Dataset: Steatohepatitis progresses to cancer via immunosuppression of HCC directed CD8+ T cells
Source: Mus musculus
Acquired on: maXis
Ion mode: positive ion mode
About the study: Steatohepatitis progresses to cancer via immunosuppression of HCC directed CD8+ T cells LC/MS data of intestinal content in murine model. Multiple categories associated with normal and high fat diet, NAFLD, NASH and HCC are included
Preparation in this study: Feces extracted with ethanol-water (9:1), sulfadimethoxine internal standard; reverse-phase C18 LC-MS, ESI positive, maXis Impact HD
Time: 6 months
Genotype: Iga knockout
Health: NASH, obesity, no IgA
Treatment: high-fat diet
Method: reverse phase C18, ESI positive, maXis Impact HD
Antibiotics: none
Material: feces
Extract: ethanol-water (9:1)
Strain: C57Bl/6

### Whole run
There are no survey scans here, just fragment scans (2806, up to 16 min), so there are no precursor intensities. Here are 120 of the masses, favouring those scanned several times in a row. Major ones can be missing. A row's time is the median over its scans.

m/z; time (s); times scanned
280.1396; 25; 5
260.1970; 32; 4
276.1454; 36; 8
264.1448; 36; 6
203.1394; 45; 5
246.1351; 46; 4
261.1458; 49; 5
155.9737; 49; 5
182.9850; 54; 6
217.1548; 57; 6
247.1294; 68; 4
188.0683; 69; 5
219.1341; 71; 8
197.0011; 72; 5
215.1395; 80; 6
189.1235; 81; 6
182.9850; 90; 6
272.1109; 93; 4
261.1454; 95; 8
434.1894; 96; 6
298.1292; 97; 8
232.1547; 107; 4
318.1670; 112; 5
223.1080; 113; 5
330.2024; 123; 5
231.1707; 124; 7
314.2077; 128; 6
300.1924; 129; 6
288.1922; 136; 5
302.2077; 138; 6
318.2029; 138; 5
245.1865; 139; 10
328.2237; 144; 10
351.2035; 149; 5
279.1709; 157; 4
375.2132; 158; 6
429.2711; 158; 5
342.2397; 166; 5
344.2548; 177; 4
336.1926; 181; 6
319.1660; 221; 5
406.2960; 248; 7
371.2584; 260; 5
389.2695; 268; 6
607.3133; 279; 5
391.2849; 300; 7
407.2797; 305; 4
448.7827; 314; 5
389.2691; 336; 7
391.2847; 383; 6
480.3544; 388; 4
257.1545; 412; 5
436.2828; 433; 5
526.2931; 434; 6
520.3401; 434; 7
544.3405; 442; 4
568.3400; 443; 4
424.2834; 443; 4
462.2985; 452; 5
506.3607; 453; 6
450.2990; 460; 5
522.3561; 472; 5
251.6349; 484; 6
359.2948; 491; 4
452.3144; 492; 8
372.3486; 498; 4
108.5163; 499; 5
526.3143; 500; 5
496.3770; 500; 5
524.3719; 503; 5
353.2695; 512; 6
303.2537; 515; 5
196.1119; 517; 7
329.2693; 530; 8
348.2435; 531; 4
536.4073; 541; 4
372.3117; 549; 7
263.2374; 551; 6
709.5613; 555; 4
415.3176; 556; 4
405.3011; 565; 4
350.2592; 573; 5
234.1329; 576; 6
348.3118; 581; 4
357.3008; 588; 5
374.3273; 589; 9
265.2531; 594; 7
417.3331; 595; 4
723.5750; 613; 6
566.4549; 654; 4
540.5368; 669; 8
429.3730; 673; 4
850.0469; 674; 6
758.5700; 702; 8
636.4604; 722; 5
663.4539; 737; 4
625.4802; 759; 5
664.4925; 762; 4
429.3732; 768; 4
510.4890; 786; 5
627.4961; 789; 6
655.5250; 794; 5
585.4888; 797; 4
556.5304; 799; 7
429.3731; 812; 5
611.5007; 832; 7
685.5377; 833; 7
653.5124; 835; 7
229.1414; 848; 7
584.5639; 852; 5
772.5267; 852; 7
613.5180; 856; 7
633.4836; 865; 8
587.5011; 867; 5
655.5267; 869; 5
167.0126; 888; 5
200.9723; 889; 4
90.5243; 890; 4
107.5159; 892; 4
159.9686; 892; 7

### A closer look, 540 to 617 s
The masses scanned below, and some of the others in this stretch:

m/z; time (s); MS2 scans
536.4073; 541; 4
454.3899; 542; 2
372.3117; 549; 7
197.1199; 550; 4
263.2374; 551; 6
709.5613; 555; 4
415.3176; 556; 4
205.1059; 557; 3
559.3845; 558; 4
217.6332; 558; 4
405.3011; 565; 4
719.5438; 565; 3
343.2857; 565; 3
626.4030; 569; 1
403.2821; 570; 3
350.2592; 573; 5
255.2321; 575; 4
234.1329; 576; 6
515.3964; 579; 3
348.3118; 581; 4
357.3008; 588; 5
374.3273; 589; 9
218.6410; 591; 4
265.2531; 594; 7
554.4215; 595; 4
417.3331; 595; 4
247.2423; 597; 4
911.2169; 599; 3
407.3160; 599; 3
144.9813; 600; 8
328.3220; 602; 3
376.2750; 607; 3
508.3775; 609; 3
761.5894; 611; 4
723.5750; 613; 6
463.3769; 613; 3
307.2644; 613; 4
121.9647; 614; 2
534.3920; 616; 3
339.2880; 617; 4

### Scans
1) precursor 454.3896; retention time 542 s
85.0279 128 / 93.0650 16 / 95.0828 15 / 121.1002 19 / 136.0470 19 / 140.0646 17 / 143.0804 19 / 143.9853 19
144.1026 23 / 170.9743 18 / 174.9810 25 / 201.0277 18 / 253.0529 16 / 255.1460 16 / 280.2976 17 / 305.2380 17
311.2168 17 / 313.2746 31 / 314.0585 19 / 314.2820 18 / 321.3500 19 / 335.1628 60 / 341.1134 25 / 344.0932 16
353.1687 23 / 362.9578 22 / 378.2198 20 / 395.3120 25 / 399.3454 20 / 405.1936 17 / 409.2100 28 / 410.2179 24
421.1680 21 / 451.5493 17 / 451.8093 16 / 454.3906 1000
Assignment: Lipid: CAR 20:1 (C27H51NO4, [M+H]+). Double-bond position and branching are not determined.
Peak assignments: 85.0279: C4H5O2+ | 121.1002: C9H13+ | 280.2976: C19H38N+ | 321.3500: C23H45+ | 399.3454: C24H47O4+ | 454.3906: C27H52NO4+ precursor

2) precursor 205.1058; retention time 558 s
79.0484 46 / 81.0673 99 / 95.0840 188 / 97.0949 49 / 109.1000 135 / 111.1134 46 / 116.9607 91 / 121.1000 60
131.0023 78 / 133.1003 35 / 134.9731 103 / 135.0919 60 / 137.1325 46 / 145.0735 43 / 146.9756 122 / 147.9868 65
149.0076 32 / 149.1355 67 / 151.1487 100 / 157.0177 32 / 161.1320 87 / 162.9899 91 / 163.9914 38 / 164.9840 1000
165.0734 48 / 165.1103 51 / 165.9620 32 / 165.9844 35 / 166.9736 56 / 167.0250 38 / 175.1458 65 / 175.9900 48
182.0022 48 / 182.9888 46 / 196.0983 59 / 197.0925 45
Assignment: No formula scored well. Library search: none.

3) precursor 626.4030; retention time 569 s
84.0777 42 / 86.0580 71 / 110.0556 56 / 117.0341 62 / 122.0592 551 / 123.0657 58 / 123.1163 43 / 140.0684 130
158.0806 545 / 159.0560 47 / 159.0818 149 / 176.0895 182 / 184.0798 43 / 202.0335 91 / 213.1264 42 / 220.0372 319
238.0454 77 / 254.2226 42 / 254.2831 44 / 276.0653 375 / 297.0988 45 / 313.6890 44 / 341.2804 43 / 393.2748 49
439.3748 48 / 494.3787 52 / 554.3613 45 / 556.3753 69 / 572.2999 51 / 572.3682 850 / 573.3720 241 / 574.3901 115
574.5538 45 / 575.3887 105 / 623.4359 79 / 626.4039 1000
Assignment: Mass differences fit 3 H2O to 572.3682. Small ions: 158.0806 C7H12NO3+, 123.1163 C9H15+. No formula scored well. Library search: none.

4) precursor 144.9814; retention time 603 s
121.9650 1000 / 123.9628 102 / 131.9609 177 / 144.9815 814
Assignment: Reads as inorganic or metal-containing ion. Confidence 0.80.

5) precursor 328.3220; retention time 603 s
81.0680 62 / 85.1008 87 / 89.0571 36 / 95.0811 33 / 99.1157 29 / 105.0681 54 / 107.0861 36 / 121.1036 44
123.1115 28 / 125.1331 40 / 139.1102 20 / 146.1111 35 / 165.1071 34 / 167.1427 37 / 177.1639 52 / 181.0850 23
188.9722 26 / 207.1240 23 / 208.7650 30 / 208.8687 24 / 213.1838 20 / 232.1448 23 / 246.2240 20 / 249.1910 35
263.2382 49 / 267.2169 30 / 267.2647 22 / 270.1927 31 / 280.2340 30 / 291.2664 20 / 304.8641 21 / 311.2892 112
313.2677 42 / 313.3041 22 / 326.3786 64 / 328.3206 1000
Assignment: Ion formula probably C20H42NO2+.

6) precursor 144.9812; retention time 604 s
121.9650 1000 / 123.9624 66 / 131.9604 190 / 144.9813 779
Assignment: Reads as inorganic or metal-containing ion. Confidence 0.80.

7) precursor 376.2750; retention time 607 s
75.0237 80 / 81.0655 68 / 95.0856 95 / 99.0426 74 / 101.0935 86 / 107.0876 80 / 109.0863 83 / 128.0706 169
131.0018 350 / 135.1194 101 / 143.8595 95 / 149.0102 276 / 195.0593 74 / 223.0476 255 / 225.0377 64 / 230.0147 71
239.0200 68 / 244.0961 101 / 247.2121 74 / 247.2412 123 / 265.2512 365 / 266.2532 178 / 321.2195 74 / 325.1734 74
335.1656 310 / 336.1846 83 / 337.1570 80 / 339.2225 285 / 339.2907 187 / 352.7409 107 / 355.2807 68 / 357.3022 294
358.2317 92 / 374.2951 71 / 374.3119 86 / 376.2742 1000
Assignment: Small ions: 128.0706 C6H10NO2+, 95.0856 C7H11+. No formula scored well. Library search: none.

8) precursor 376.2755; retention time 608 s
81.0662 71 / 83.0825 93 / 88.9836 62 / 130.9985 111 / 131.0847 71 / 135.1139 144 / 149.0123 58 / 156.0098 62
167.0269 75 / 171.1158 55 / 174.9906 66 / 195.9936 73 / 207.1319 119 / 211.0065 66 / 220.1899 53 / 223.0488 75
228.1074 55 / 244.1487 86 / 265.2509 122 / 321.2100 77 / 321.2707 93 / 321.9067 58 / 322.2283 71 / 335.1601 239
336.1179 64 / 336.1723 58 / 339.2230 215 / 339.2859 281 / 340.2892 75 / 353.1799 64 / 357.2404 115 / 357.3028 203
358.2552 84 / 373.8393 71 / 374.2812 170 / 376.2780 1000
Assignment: Small ions: 171.1158 C13H15+, 131.0847 C10H11+. No formula scored well. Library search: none.

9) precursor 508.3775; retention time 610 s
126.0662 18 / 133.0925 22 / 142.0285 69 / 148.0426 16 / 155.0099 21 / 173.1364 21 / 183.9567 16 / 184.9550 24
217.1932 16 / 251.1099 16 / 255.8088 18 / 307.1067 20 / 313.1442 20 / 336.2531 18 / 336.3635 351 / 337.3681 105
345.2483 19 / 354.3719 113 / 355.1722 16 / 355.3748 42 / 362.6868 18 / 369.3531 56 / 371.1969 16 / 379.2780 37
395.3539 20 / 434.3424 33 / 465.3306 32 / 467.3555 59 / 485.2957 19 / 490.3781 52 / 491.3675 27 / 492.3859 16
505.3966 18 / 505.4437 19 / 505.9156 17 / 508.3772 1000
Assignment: The ion is C26H55NO6P+.

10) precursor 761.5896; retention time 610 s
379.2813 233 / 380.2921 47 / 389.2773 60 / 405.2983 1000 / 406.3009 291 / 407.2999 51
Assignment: Ion formula probably C42H83NO8P+. What was isolated is the M+1 isotope of that ion. Confidence 0.80.

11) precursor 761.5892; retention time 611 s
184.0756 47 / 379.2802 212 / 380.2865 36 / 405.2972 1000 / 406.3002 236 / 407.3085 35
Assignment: Ion formula probably C42H83NO8P+. What was isolated is the M+1 isotope of that ion. Confidence 0.78.

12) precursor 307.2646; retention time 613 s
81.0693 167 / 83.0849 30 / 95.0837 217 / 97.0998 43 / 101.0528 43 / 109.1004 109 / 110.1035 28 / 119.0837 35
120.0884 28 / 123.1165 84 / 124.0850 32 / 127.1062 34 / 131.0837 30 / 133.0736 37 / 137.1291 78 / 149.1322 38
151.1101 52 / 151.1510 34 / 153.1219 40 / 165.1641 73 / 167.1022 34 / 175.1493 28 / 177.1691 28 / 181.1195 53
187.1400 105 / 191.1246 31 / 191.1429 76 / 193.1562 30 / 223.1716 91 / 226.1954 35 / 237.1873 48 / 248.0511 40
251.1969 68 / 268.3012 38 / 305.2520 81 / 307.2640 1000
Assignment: Small ions: 149.1322 C11H17+, 123.1165 C9H15+, 83.0849 C6H11+, 81.0693 C6H9+. No formula scored well. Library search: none.

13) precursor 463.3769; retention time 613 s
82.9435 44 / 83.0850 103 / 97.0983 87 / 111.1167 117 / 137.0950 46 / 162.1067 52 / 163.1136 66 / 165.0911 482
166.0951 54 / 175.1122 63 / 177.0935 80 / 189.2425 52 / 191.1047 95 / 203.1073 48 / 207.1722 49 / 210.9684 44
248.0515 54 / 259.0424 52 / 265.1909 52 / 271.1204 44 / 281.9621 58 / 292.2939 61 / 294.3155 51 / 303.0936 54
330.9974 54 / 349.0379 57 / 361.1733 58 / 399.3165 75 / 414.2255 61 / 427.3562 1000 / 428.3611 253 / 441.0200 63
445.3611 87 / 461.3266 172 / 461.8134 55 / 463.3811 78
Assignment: Ion formula probably C29H51O4+. A better scan would help confirm this. Confidence 0.89.
Peak assignments: 83.0850: C6H11+ | 111.1167: C8H15+ | 137.0950: C9H13O+ | 165.0911: C10H13O2+ | 427.3562: C29H47O2+ | 463.3811: C29H51O4+ precursor

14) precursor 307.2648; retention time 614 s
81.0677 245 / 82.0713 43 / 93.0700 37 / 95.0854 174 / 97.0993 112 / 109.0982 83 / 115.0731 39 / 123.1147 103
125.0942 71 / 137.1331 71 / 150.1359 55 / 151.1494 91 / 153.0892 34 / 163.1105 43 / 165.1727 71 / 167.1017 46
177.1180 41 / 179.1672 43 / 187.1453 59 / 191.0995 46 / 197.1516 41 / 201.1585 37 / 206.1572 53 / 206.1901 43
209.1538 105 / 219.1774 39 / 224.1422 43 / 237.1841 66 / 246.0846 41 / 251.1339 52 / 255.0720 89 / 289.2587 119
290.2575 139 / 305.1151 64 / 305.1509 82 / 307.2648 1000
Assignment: Small ions: 95.0854 C7H11+, 93.0700 C7H9+. No formula scored well. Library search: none.

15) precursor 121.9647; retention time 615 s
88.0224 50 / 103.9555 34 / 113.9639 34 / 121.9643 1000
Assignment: Reads as inorganic or metal-containing ion. Confidence 0.80.

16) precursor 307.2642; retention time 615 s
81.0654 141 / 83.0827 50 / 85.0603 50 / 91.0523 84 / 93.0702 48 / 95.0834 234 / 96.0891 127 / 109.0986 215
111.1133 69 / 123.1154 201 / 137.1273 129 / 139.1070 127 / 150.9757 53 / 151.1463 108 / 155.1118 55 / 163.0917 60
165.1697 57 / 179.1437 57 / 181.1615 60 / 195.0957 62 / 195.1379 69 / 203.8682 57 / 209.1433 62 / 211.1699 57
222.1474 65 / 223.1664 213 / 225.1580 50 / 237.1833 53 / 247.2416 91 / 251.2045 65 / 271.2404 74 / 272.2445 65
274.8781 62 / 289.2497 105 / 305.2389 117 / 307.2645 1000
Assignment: Mass differences fit C2H4O2 to 247.2416. Small ions: 93.0702 C7H9+. No formula scored well. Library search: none.

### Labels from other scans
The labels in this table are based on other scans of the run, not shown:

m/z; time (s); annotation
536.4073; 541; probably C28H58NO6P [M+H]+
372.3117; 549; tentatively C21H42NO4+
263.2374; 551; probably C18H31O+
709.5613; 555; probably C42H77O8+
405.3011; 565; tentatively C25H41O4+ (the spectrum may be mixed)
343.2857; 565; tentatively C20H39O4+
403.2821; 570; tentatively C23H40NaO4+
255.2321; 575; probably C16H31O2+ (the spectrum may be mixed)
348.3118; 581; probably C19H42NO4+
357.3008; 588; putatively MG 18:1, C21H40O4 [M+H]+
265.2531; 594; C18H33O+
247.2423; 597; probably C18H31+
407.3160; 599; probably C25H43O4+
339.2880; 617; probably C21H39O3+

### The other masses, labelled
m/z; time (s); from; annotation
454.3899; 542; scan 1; CAR 20:1, C27H51NO4 [M+H]+
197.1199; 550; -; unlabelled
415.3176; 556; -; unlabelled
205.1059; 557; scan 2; unlabelled
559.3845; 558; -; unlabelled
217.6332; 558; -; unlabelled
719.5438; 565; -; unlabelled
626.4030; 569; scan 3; unlabelled
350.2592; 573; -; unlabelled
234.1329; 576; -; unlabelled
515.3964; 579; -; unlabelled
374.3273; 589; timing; probably [M+NH4]+ of the molecule that gives 357.3008 (putatively MG 18:1)
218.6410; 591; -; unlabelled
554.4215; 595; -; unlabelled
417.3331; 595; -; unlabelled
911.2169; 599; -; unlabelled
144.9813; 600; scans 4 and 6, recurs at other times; probably an inorganic or metal-containing ion (perhaps background, or a peak's tail)
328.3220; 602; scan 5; tentatively C20H42NO2+
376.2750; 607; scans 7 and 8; unlabelled
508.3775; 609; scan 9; probably C26H55NO6P+
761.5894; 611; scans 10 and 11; perhaps an isotope peak of C42H83NO8P+
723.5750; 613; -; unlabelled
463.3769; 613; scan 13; tentatively C29H51O4+
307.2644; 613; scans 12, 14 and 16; unlabelled
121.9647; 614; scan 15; probably an inorganic or metal-containing ion
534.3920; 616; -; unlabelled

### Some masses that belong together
- At 588 s, 2 masses probably come from one molecule, putatively MG 18:1 (C21H40O4): 357.3008 [M+H]+ and 374.3273 [M+NH4]+.